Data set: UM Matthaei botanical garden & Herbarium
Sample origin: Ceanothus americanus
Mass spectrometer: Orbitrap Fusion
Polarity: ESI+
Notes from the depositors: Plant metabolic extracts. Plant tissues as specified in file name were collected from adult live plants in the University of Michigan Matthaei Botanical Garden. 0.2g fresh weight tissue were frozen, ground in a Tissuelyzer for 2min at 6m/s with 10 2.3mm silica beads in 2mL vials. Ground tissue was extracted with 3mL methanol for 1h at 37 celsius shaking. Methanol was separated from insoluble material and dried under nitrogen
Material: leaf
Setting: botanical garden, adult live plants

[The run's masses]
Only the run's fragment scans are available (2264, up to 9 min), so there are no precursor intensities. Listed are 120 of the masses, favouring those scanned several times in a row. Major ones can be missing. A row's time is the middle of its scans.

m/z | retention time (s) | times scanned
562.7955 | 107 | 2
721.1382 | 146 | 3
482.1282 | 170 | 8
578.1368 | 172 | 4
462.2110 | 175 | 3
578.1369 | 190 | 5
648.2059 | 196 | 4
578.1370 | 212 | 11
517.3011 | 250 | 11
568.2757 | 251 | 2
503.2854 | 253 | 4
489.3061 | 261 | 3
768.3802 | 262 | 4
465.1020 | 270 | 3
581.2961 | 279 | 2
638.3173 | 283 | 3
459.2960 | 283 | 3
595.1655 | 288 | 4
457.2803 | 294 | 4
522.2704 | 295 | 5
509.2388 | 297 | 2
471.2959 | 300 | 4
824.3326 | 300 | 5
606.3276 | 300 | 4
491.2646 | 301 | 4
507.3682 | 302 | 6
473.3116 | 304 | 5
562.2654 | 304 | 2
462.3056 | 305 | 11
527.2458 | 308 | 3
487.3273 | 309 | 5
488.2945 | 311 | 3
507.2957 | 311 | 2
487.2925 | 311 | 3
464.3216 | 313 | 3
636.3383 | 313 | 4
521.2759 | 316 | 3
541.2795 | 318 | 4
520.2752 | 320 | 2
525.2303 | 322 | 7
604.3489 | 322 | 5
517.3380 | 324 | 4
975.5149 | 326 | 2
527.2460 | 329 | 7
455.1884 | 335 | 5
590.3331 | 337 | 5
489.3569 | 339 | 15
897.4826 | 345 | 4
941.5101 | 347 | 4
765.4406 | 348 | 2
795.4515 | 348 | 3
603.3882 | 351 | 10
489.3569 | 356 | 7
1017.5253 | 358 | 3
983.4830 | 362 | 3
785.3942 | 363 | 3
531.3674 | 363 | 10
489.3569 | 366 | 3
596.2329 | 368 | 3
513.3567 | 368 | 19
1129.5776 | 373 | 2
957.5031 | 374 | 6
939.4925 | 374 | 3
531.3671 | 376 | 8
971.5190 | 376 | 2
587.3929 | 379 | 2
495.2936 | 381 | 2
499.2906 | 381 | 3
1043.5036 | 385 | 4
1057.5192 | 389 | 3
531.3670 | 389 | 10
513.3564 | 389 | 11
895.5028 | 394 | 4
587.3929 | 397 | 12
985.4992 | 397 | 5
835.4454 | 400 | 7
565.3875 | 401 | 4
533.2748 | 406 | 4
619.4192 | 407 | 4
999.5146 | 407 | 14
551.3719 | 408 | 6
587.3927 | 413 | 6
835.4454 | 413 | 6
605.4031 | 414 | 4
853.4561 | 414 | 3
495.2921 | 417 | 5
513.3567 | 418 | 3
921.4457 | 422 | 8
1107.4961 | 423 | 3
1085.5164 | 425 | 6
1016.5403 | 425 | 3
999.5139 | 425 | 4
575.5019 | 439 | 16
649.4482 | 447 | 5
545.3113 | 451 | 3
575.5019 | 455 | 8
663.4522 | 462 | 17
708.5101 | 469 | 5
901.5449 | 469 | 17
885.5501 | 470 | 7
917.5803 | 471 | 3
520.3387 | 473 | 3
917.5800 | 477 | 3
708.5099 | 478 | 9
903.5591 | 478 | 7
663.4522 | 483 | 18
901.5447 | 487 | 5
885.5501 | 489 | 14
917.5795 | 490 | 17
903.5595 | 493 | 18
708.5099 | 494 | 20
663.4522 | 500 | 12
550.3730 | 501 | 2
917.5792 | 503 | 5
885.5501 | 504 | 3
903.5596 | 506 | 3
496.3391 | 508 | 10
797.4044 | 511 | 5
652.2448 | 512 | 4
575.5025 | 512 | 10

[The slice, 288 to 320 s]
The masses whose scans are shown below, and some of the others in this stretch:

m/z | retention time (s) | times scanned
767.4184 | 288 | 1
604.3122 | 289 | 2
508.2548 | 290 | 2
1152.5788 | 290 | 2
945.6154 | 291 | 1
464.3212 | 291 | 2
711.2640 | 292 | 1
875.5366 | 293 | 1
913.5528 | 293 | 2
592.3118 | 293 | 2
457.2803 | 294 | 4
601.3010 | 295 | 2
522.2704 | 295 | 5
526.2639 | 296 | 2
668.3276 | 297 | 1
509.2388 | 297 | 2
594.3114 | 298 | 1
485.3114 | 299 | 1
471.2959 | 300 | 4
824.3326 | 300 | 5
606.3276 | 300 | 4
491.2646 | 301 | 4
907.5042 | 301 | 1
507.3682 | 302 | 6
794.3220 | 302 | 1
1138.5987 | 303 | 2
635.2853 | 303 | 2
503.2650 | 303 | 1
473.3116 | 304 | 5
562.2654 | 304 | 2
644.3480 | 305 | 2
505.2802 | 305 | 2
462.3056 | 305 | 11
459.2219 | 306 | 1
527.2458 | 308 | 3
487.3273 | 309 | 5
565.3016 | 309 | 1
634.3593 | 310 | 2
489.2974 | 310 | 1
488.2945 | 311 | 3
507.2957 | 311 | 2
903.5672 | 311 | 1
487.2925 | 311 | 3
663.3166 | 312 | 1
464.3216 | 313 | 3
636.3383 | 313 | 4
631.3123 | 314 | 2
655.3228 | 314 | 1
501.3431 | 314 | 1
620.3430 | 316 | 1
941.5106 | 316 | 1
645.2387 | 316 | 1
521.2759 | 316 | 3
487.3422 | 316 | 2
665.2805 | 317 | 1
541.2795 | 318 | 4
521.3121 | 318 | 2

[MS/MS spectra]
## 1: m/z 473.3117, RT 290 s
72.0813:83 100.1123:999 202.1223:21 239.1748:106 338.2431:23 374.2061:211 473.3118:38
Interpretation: C26H41N4O4+; most likely C26H40N4O4 as [M+H]+. No structure assigned. (p = 0.94).
Peak formulas, by exact mass: 473.3118 C26H41N4O4+ (precursor) | 374.2061 C20H28N3O4+ loss of C6H13N | 239.1748 C13H23N2O2+ | 100.1123 C6H14N+ | 72.0813 C4H10N+
Ranked candidates for C26H40N4O4 [M+H]+: CNC(CC(C)C)C(=O)NC1C(=O)NC(C(C)C)C(=O)NC=Cc2ccc(cc2)OC1C(C)C: 9% | CCC(C)C(NC)C(=O)NC1C(=O)NC(C(C)C)C(=O)NC=Cc2ccc(cc2)OC1C(C)C (in silico): 7% | other: 84%

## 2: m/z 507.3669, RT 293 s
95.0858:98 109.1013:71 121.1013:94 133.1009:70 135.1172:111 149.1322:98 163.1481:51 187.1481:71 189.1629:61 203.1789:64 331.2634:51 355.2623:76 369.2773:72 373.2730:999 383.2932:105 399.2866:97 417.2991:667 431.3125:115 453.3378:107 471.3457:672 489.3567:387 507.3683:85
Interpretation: C30H51O6+; most likely C30H50O6 as [M+H]+. No structure assigned. (p = 0.81).
Peak formulas, by exact mass: 507.3683 C30H51O6+ (precursor) | 489.3567 C30H49O5+ loss of H2O | 471.3457 C30H47O4+ loss of 2 H2O | 453.3378 C30H45O3+ loss of 3 H2O | 417.2991 C26H41O4+ loss of C4H10O2 | 373.2730 C24H37O3+ loss of C6H14O3 | 331.2634 C22H35O2+ loss of C8H16O4 | 203.1789 C15H23+ | 189.1629 C14H21+ | 187.1481 C14H19+ | 163.1481 C12H19+ | 149.1322 C11H17+ | 135.1172 C10H15+ | 133.1009 C10H13+ | 121.1013 C9H13+ | 109.1013 C8H13+ | 95.0858 C7H11+

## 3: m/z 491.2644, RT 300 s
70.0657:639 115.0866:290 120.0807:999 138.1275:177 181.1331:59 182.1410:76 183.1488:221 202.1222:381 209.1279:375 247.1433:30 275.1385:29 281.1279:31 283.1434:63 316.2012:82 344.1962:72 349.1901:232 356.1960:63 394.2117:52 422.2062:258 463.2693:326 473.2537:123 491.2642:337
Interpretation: C28H35N4O4+; most likely C28H34N4O4 as [M+H]+. No structure assigned. (p = 0.97).
Peak formulas, by exact mass: 491.2642 C28H35N4O4+ (precursor) | 473.2537 C28H33N4O3+ loss of H2O | 463.2693 C27H35N4O3+ loss of CO | 422.2062 C24H28N3O4+ loss of C4H7N | 394.2117 C23H28N3O3+ loss of C5H7NO | 356.1960 C20H26N3O3+ loss of C8H9NO | 349.1901 C22H25N2O2+ loss of C6H10N2O2 | 344.1962 C19H26N3O3+ loss of C9H9NO | 316.2012 C18H26N3O2+ loss of C10H9NO2 | 283.1434 C17H19N2O2+ | 209.1279 C11H17N2O2+ | 202.1222 C13H16NO+ | 183.1488 C10H19N2O+ | 181.1331 C10H17N2O+ | 138.1275 C9H16N+ | 120.0807 C8H10N+ | 115.0866 C5H11N2O+ | 70.0657 C4H8N+
Ranked candidates for C28H34N4O4 [M+H]+: CC(C)C1Oc2ccc(cc2)C=CNC(=O)C(Cc2ccccc2)NC(=O)C1NC(=O)C1CCCN1 (in silico): 13% | other: 87%

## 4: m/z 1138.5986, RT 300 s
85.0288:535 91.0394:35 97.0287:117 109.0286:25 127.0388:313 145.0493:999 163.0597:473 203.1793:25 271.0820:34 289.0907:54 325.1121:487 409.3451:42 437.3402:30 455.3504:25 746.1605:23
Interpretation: Tentatively CC1(C)CCC2(C(=O)OC3OC(CO)C(O)C(O)C3O)C(O)CC3(C)C(=CCC4C5(C)CCC(OC6OC(CO)C(O)C(OC7OC(CO)C(O)C(OC8OC(CO)C(O)C(O)C8O)C7O)C6O)C(C)(C)C5CCC43C)C2C1 or a related isomer (C54H88O24, [M+NH4]+). (p = 0.52). Likely class: Prenol lipids.
Peak formulas, by exact mass: 409.3451 C29H45O+ | 325.1121 C12H21O10+ | 289.0907 C12H17O8+ | 163.0597 C6H11O5+ | 145.0493 C6H9O4+ | 127.0388 C6H7O3+ | 97.0287 C5H5O2+ | 85.0288 C4H5O2+

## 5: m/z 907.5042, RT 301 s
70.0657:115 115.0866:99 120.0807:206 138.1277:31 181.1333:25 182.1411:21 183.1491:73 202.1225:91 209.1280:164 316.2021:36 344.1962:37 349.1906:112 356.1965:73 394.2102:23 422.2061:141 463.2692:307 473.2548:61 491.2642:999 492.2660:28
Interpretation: Small ions: 120.0807 C8H10N+, 115.0866 C5H11N2O+, 70.0657 C4H8N+. Possible markers: 120.0807 (phenylalanine immonium). No formula scored well. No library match.

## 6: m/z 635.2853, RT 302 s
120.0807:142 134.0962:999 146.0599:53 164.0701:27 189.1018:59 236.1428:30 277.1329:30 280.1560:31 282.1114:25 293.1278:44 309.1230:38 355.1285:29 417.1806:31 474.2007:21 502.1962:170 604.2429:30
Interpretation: C37H39N4O6+; most likely C37H38N4O6 as [M+H]+. No structure assigned. (p = 0.96). Likely class: Carboxylic acids and derivatives.
Peak formulas, by exact mass: 502.1962 C28H28N3O6+ loss of C9H11N | 293.1278 C18H17N2O2+ | 189.1018 C11H13N2O+ | 146.0599 C9H8NO+ | 134.0962 C9H12N+ | 120.0807 C8H10N+
Ranked candidates for C37H38N4O6 [M+H]+: CNC(Cc1ccccc1)C(=O)NC1C(O)=NC(Cc2ccccc2)C(O)=NC(C(=O)O)Cc2ccc(cc2)OC1c1ccccc1 (in silico): 14% | other: 86%

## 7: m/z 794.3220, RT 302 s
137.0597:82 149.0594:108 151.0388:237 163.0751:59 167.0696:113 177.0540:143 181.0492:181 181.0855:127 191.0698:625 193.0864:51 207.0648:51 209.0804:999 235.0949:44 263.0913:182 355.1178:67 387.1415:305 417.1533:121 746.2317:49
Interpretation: Tentatively COc1cc(C(O)C(CO)Oc2c(OC)cc(C3OC(c4cc(OC)c(O)c(OC)c4)C4COCC34)cc2OC)ccc1OC1OC(CO)C(O)C(O)C1O or a related isomer (C38H48O17, [M+NH4]+). (p = 0.52). Likely class: Lignan glycosides.
Peak formulas, by exact mass: 417.1533 C22H25O8+ | 355.1178 C20H19O6+ | 263.0913 C14H15O5+ | 209.0804 C11H13O4+ | 207.0648 C11H11O4+ | 193.0864 C11H13O3+ | 191.0698 C11H11O3+ | 181.0855 C10H13O3+ | 181.0492 C9H9O4+ | 177.0540 C10H9O3+ | 167.0696 C9H11O3+ | 163.0751 C10H11O2+ | 151.0388 C8H7O3+ | 149.0594 C9H9O2+ | 137.0597 C8H9O2+

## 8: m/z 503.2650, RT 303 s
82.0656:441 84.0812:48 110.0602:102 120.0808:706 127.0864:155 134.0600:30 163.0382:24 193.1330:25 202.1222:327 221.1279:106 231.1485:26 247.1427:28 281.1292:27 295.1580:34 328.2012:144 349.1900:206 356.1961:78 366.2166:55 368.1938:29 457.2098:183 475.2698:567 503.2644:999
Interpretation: C29H35N4O4+; most likely C29H34N4O4 as [M+H]+. No structure assigned. (p = 0.84). Likely class: Carboxylic acids and derivatives.
Peak formulas, by exact mass: 503.2644 C29H35N4O4+ (precursor) | 475.2698 C28H35N4O3+ loss of CO | 366.2166 C22H28N3O2+ loss of C7H7NO2 | 356.1961 C20H26N3O3+ loss of C9H9NO | 349.1900 C22H25N2O2+ loss of C7H10N2O2 | 328.2012 C19H26N3O2+ loss of C10H9NO2 | 221.1279 C12H17N2O2+ | 202.1222 C13H16NO+ | 134.0600 C8H8NO+ | 127.0864 C6H11N2O+ | 120.0808 C8H10N+ | 110.0602 C6H8NO+ | 84.0812 C5H10N+ | 82.0656 C5H8N+

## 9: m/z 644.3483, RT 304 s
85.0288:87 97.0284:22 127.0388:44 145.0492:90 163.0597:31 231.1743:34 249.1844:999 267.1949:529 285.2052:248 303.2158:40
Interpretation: C28H54NO15+; most likely C28H50O15 as [M+NH4]+. No structure assigned. (p = 0.99). Likely class: Fatty Acyls.
Peak formulas, by exact mass: 303.2158 C16H31O5+ | 285.2052 C16H29O4+ | 267.1949 C16H27O3+ | 249.1844 C16H25O2+ | 145.0492 C6H9O4+ | 127.0388 C6H7O3+ | 85.0288 C4H5O2+

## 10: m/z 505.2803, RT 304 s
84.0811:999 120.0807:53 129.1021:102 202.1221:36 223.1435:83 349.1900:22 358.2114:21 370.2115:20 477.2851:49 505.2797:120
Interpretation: Tentatively Ceanothine B, CC(C)C1Oc2ccc(cc2)C=CNC(=O)C(Cc2ccccc2)NC(=O)C1NC(=O)C1CCCN1C or a related isomer (C29H36N4O4, [M+H]+). (p = 0.50).
Peak formulas, by exact mass: 505.2797 C29H37N4O4+ (precursor) | 477.2851 C28H37N4O3+ loss of CO | 223.1435 C12H19N2O2+ | 129.1021 C6H13N2O+ | 120.0807 C8H10N+ | 84.0811 C5H10N+

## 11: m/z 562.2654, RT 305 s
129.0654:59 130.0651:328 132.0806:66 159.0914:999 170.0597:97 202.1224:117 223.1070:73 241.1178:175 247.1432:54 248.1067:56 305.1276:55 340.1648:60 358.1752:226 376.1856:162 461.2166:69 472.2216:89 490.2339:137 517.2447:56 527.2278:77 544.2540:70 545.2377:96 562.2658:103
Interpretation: Tentative composition C30H36N5O6+. (p = 0.79). Likely class: Carboxylic acids and derivatives.
Peak formulas, by exact mass: 562.2658 C30H36N5O6+ (precursor) | 545.2377 C30H33N4O6+ loss of NH3 | 544.2540 C30H34N5O5+ loss of H2O | 527.2278 C30H31N4O5+ loss of H2O + NH3 | 517.2447 C29H33N4O5+ loss of CH3NO | 490.2339 C28H32N3O5+ loss of C2H4N2O | 461.2166 C26H29N4O4+ loss of C4H7NO2 | 376.1856 C19H26N3O5+ loss of C11H10N2O | 358.1752 C19H24N3O4+ | 340.1648 C19H22N3O3+ | 248.1067 C17H14NO+ | 241.1178 C11H17N2O4+ | 223.1070 C11H15N2O3+ | 202.1224 C13H16NO+ | 170.0597 C11H8NO+ | 159.0914 C10H11N2+ | 132.0806 C9H10N+ | 130.0651 C9H8N+ | 129.0654 C5H9N2O2+

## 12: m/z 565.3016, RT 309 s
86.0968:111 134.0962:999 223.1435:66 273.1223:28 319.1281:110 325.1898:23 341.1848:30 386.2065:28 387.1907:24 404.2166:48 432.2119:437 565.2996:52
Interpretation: Small ions: 134.0962 C9H12N+, 86.0968 C5H12N+. No formula scored well. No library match.

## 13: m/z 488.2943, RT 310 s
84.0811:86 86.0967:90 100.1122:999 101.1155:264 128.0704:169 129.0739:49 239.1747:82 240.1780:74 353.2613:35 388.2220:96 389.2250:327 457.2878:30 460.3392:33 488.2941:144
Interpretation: Small ions: 100.1122 C6H14N+, 86.0967 C5H12N+, 84.0811 C5H10N+. No formula scored well. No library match.

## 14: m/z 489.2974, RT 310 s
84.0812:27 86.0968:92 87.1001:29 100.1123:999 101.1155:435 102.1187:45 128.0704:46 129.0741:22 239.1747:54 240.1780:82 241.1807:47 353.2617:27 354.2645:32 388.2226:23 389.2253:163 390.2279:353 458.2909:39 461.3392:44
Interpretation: Composition C30H42NaO4+; not identified further. This ion alone may not settle the call. Some main peaks are unassigned, so the spectrum may be mixed.

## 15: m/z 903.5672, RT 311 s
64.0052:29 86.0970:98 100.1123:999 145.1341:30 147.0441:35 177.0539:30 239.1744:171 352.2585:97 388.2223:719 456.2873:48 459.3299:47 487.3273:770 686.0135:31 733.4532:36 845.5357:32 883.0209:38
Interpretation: Small ions: 100.1123 C6H14N+, 86.0970 C5H12N+. No formula scored well. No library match.

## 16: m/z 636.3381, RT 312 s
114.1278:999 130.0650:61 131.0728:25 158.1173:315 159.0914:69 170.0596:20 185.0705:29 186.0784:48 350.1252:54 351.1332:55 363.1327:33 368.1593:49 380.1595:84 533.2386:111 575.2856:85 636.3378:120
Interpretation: Tentative composition C34H46N5O7+. (p = 0.53).
Peak formulas, by exact mass: 636.3378 C34H46N5O7+ (precursor) | 575.2856 C32H39N4O6+ loss of C2H7NO | 533.2386 C29H33N4O6+ loss of C5H13NO | 380.1595 C21H22N3O4+ | 368.1593 C20H22N3O4+ | 351.1332 C20H19N2O4+ | 186.0784 C9H8N5+ | 159.0914 C10H11N2+ | 158.1173 C8H16NO2+ | 130.0650 C9H8N+ | 114.1278 C7H16N+

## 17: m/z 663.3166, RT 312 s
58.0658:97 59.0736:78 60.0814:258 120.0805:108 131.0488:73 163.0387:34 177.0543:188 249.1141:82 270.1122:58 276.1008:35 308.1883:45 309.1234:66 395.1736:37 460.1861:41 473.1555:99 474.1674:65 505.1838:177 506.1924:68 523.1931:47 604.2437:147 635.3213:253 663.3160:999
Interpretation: Tentative composition C39H43N4O6+. (p = 0.70).
Peak formulas, by exact mass: 663.3160 C39H43N4O6+ (precursor) | 635.3213 C38H43N4O5+ loss of CO | 604.2437 C36H34N3O6+ loss of C3H9N | 523.1931 C36H27O4+ | 474.1674 C26H24N3O6+ loss of C13H19N | 460.1861 C26H26N3O5+ | 309.1234 C18H17N2O3+ | 308.1883 C20H24N2O+• | 270.1122 C16H16NO3+ | 249.1141 C15H13N4+ | 177.0543 C10H9O3+ | 163.0387 C9H7O3+ | 131.0488 C9H7O+ | 120.0805 C8H10N+ | 60.0814 C3H10N+ | 58.0658 C3H8N+
Ranked candidates for C39H42N4O6 [M+H]+: C[N+](C)(C)C(Cc1ccccc1)C(=O)NC1C(O)=NC(Cc2ccccc2)C(O)=NC(C(=O)[O-])Cc2ccc(cc2)OC1c1ccccc1 (in silico): 15% | other: 85%

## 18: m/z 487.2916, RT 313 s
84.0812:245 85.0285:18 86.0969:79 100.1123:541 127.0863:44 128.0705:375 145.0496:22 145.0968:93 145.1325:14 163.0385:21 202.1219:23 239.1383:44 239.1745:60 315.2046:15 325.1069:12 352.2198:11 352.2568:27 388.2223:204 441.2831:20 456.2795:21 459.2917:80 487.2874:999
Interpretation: Tentative formulas, best first: C26H39N4O5+, score 0.58. Top candidate: [M+H]+ of C26H38N4O5. If C26H39N4O5+: assigned product ions: 388.2223 C21H30N3O4+, 239.1745 C13H23N2O2+, 239.1383 C12H19N2O3+, 202.1219 C13H16NO+, 145.0968 C6H13N2O2+, 145.0496 C6H9O4+, 128.0705 C6H10NO2+, 127.0863 C6H11N2O+, 100.1123 C6H14N+, 86.0969 C5H12N+, 84.0812 C5H10N+. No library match.

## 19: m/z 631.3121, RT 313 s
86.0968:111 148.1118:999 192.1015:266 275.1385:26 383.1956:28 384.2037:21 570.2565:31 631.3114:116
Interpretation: Small ions: 148.1118 C10H14N+, 86.0968 C5H12N+. No formula scored well. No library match.

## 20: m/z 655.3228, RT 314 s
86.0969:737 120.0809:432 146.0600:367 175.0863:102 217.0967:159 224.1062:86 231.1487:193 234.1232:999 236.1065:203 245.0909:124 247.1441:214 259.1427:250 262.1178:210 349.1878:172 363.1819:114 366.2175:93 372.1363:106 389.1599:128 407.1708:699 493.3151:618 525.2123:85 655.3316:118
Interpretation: Small ions: 120.0809 C8H10N+, 86.0969 C5H12N+. Possible markers: 120.0809 (phenylalanine immonium), 86.0969 (leucine or isoleucine immonium). No formula scored well. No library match.

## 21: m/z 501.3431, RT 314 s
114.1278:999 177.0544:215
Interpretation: Tentative composition C28H45N4O4+. (p = 0.57).
Peak formulas, by exact mass: 177.0544 C10H9O3+ | 114.1278 C7H16N+
Ranked candidates for C28H44N4O4 [M+H]+: Frangulanine, CCC(C)C(C(=O)NC1C(O)=NC(CC(C)C)C(O)=NC=Cc2ccc(cc2)OC1C(C)C)N(C)C: 42% | Adouetine X, CCC(C)C1N=C(O)C(NC(=O)C(CC(C)C)N(C)C)C(C(C)C)Oc2ccc(cc2)C=CN=C1O: 5% | other: 53%

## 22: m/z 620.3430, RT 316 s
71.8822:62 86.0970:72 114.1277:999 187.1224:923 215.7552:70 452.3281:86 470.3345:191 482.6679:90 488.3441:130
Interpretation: Small ions: 114.1277 C7H16N+, 86.0970 C5H12N+. No formula scored well. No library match.

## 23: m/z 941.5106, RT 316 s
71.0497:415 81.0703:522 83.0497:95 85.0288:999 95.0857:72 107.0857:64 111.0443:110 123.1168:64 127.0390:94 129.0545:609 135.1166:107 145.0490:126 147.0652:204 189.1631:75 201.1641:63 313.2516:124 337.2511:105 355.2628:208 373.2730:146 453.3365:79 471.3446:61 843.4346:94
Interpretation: C48H77O18+; most likely C48H76O18 as [M+H]+. No structure assigned. (p = 0.99).
Peak formulas, by exact mass: 843.4346 C42H67O17+ loss of C6H10O | 453.3365 C30H45O3+ | 373.2730 C24H37O3+ | 355.2628 C24H35O2+ | 337.2511 C24H33O+ | 313.2516 C22H33O+ | 201.1641 C15H21+ | 189.1631 C14H21+ | 147.0652 C6H11O4+ | 145.0490 C6H9O4+ | 135.1166 C10H15+ | 129.0545 C6H9O3+ | 127.0390 C6H7O3+ | 123.1168 C9H15+ | 111.0443 C6H7O2+ | 107.0857 C8H11+ | 95.0857 C7H11+ | 85.0288 C4H5O2+ | 83.0497 C5H7O+ | 81.0703 C6H9+ | 71.0497 C4H7O+

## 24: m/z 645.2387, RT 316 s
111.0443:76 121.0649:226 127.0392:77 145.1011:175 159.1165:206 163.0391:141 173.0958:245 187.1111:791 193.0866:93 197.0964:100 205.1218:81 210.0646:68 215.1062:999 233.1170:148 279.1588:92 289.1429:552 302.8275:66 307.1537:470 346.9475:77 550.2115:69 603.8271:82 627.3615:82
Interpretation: Tentative composition C29H41O16+. (p = 0.64).
Peak formulas, by exact mass: 307.1537 C17H23O5+ | 289.1429 C17H21O4+ | 279.1588 C16H23O4+ | 233.1170 C14H17O3+ | 215.1062 C14H15O2+ | 205.1218 C13H17O2+ | 197.0964 C14H13O+ | 193.0866 C11H13O3+ | 187.1111 C13H15O+ | 173.0958 C12H13O+ | 163.0391 C9H7O3+ | 159.1165 C12H15+ | 145.1011 C11H13+ | 127.0392 C6H7O3+ | 121.0649 C8H9O+ | 111.0443 C6H7O2+

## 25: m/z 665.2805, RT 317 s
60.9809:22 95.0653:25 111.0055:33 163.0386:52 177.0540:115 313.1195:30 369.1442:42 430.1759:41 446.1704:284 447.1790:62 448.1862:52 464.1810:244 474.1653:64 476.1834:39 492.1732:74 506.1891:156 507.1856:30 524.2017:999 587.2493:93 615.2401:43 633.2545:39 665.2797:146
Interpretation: Composition C31H46NaO14+; not identified further. A better scan would help confirm this.

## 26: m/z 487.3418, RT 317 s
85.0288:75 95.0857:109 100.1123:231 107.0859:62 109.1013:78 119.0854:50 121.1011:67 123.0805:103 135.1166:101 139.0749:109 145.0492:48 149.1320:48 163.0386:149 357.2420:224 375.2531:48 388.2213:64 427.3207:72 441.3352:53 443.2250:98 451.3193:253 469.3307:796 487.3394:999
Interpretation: Composition C30H47O5+; not identified further. (p = 1.00).
Peak formulas, by exact mass: 487.3394 C30H47O5+ (precursor) | 469.3307 C30H45O4+ loss of H2O | 451.3193 C30H43O3+ loss of 2 H2O | 441.3352 C29H45O3+ loss of CH2O2 | 427.3207 C28H43O3+ loss of C2H4O2 | 375.2531 C23H35O4+ loss of C7H12O | 357.2420 C23H33O3+ loss of C7H14O2 | 163.0386 C9H7O3+ | 149.1320 C11H17+ | 145.0492 C6H9O4+ | 139.0749 C8H11O2+ | 135.1166 C10H15+ | 123.0805 C8H11O+ | 121.1011 C9H13+ | 119.0854 C9H11+ | 109.1013 C8H13+ | 107.0859 C8H11+ | 95.0857 C7H11+ | 85.0288 C4H5O2+

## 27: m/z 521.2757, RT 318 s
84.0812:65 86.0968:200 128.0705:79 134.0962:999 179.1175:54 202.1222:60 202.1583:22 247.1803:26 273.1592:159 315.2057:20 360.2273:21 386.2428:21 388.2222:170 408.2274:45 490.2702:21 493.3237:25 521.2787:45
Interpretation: Composition C29H37N4O5+; not identified further. (p = 0.94). Likely class: Carboxylic acids and derivatives.
Peak formulas, by exact mass: 521.2787 C29H37N4O5+ (precursor) | 408.2274 C24H30N3O3+ loss of C5H7NO2 | 388.2222 C21H30N3O4+ loss of C8H7NO | 273.1592 C16H21N2O2+ | 202.1222 C13H16NO+ | 179.1175 C10H15N2O+ | 134.0962 C9H12N+ | 128.0705 C6H10NO2+ | 86.0968 C5H12N+ | 84.0812 C5H10N+

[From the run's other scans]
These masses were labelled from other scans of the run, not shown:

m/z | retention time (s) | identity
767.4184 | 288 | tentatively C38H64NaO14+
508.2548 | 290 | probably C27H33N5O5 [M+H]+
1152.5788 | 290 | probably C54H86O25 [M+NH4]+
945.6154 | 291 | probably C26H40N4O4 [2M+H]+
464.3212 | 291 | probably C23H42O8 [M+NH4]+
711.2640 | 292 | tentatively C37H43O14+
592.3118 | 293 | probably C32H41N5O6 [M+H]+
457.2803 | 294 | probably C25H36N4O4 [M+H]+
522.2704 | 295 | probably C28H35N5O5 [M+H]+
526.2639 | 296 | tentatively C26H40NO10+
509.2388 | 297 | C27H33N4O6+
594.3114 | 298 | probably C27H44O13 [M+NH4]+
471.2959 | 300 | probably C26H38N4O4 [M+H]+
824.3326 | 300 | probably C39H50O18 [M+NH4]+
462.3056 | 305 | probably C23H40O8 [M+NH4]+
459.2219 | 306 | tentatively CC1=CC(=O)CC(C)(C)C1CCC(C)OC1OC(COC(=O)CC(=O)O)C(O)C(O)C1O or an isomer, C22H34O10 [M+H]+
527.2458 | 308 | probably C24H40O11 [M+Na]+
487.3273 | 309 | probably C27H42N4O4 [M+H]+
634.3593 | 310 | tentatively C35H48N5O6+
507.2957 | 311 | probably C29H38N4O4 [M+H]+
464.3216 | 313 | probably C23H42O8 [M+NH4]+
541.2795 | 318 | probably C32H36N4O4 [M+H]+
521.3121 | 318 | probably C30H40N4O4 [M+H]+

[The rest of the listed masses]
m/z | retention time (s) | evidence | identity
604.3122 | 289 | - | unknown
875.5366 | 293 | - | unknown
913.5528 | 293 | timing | probably [2M+H]+ of the molecule that gives 457.2803 (C25H36N4O4)
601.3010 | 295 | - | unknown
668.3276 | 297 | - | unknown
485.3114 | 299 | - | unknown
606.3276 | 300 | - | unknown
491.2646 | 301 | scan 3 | probably C28H34N4O4 [M+H]+
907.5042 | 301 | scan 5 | unknown
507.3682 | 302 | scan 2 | probably C30H50O6 [M+H]+
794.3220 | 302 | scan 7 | tentatively COc1cc(C(O)C(CO)Oc2c(OC)cc(C3OC(c4cc(OC)c(O)c(OC)c4)C4COCC34)cc2OC)ccc1OC1OC(CO)C(O)C(O)C1O or an isomer, C38H48O17 [M+NH4]+
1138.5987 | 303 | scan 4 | tentatively CC1(C)CCC2(C(=O)OC3OC(CO)C(O)C(O)C3O)C(O)CC3(C)C(=CCC4C5(C)CCC(OC6OC(CO)C(O)C(OC7OC(CO)C(O)C(OC8OC(CO)C(O)C(O)C8O)C7O)C6O)C(C)(C)C5CCC43C)C2C1 or an isomer, C54H88O24 [M+NH4]+
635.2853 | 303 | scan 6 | probably C37H38N4O6 [M+H]+
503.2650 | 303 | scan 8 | probably C29H34N4O4 [M+H]+
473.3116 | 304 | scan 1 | probably C26H40N4O4 [M+H]+
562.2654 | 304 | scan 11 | tentatively C30H36N5O6+
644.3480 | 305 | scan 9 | probably C28H50O15 [M+NH4]+
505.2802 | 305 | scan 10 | tentatively Ceanothine B or an isomer, C29H36N4O4 [M+H]+
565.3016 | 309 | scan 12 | unknown
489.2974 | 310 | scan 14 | probably C30H42NaO4+ (the spectrum may be mixed)
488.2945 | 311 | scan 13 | unknown
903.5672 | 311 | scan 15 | unknown
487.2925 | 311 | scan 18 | unknown
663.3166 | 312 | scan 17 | tentatively C39H43N4O6+
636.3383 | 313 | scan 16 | tentatively C34H46N5O7+
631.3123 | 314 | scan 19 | unknown
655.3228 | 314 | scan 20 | unknown
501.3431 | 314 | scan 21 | tentatively C28H45N4O4+
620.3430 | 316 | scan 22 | unknown
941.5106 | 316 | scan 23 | probably C48H76O18 [M+H]+
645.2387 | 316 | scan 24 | tentatively C29H41O16+
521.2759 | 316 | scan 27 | C29H37N4O5+
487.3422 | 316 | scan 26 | C30H47O5+
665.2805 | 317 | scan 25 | probably C31H46NaO14+

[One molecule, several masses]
- At 294 s, 2 masses probably come from one molecule, C25H36N4O4: 457.2803 [M+H]+ and 913.5528 [2M+H]+.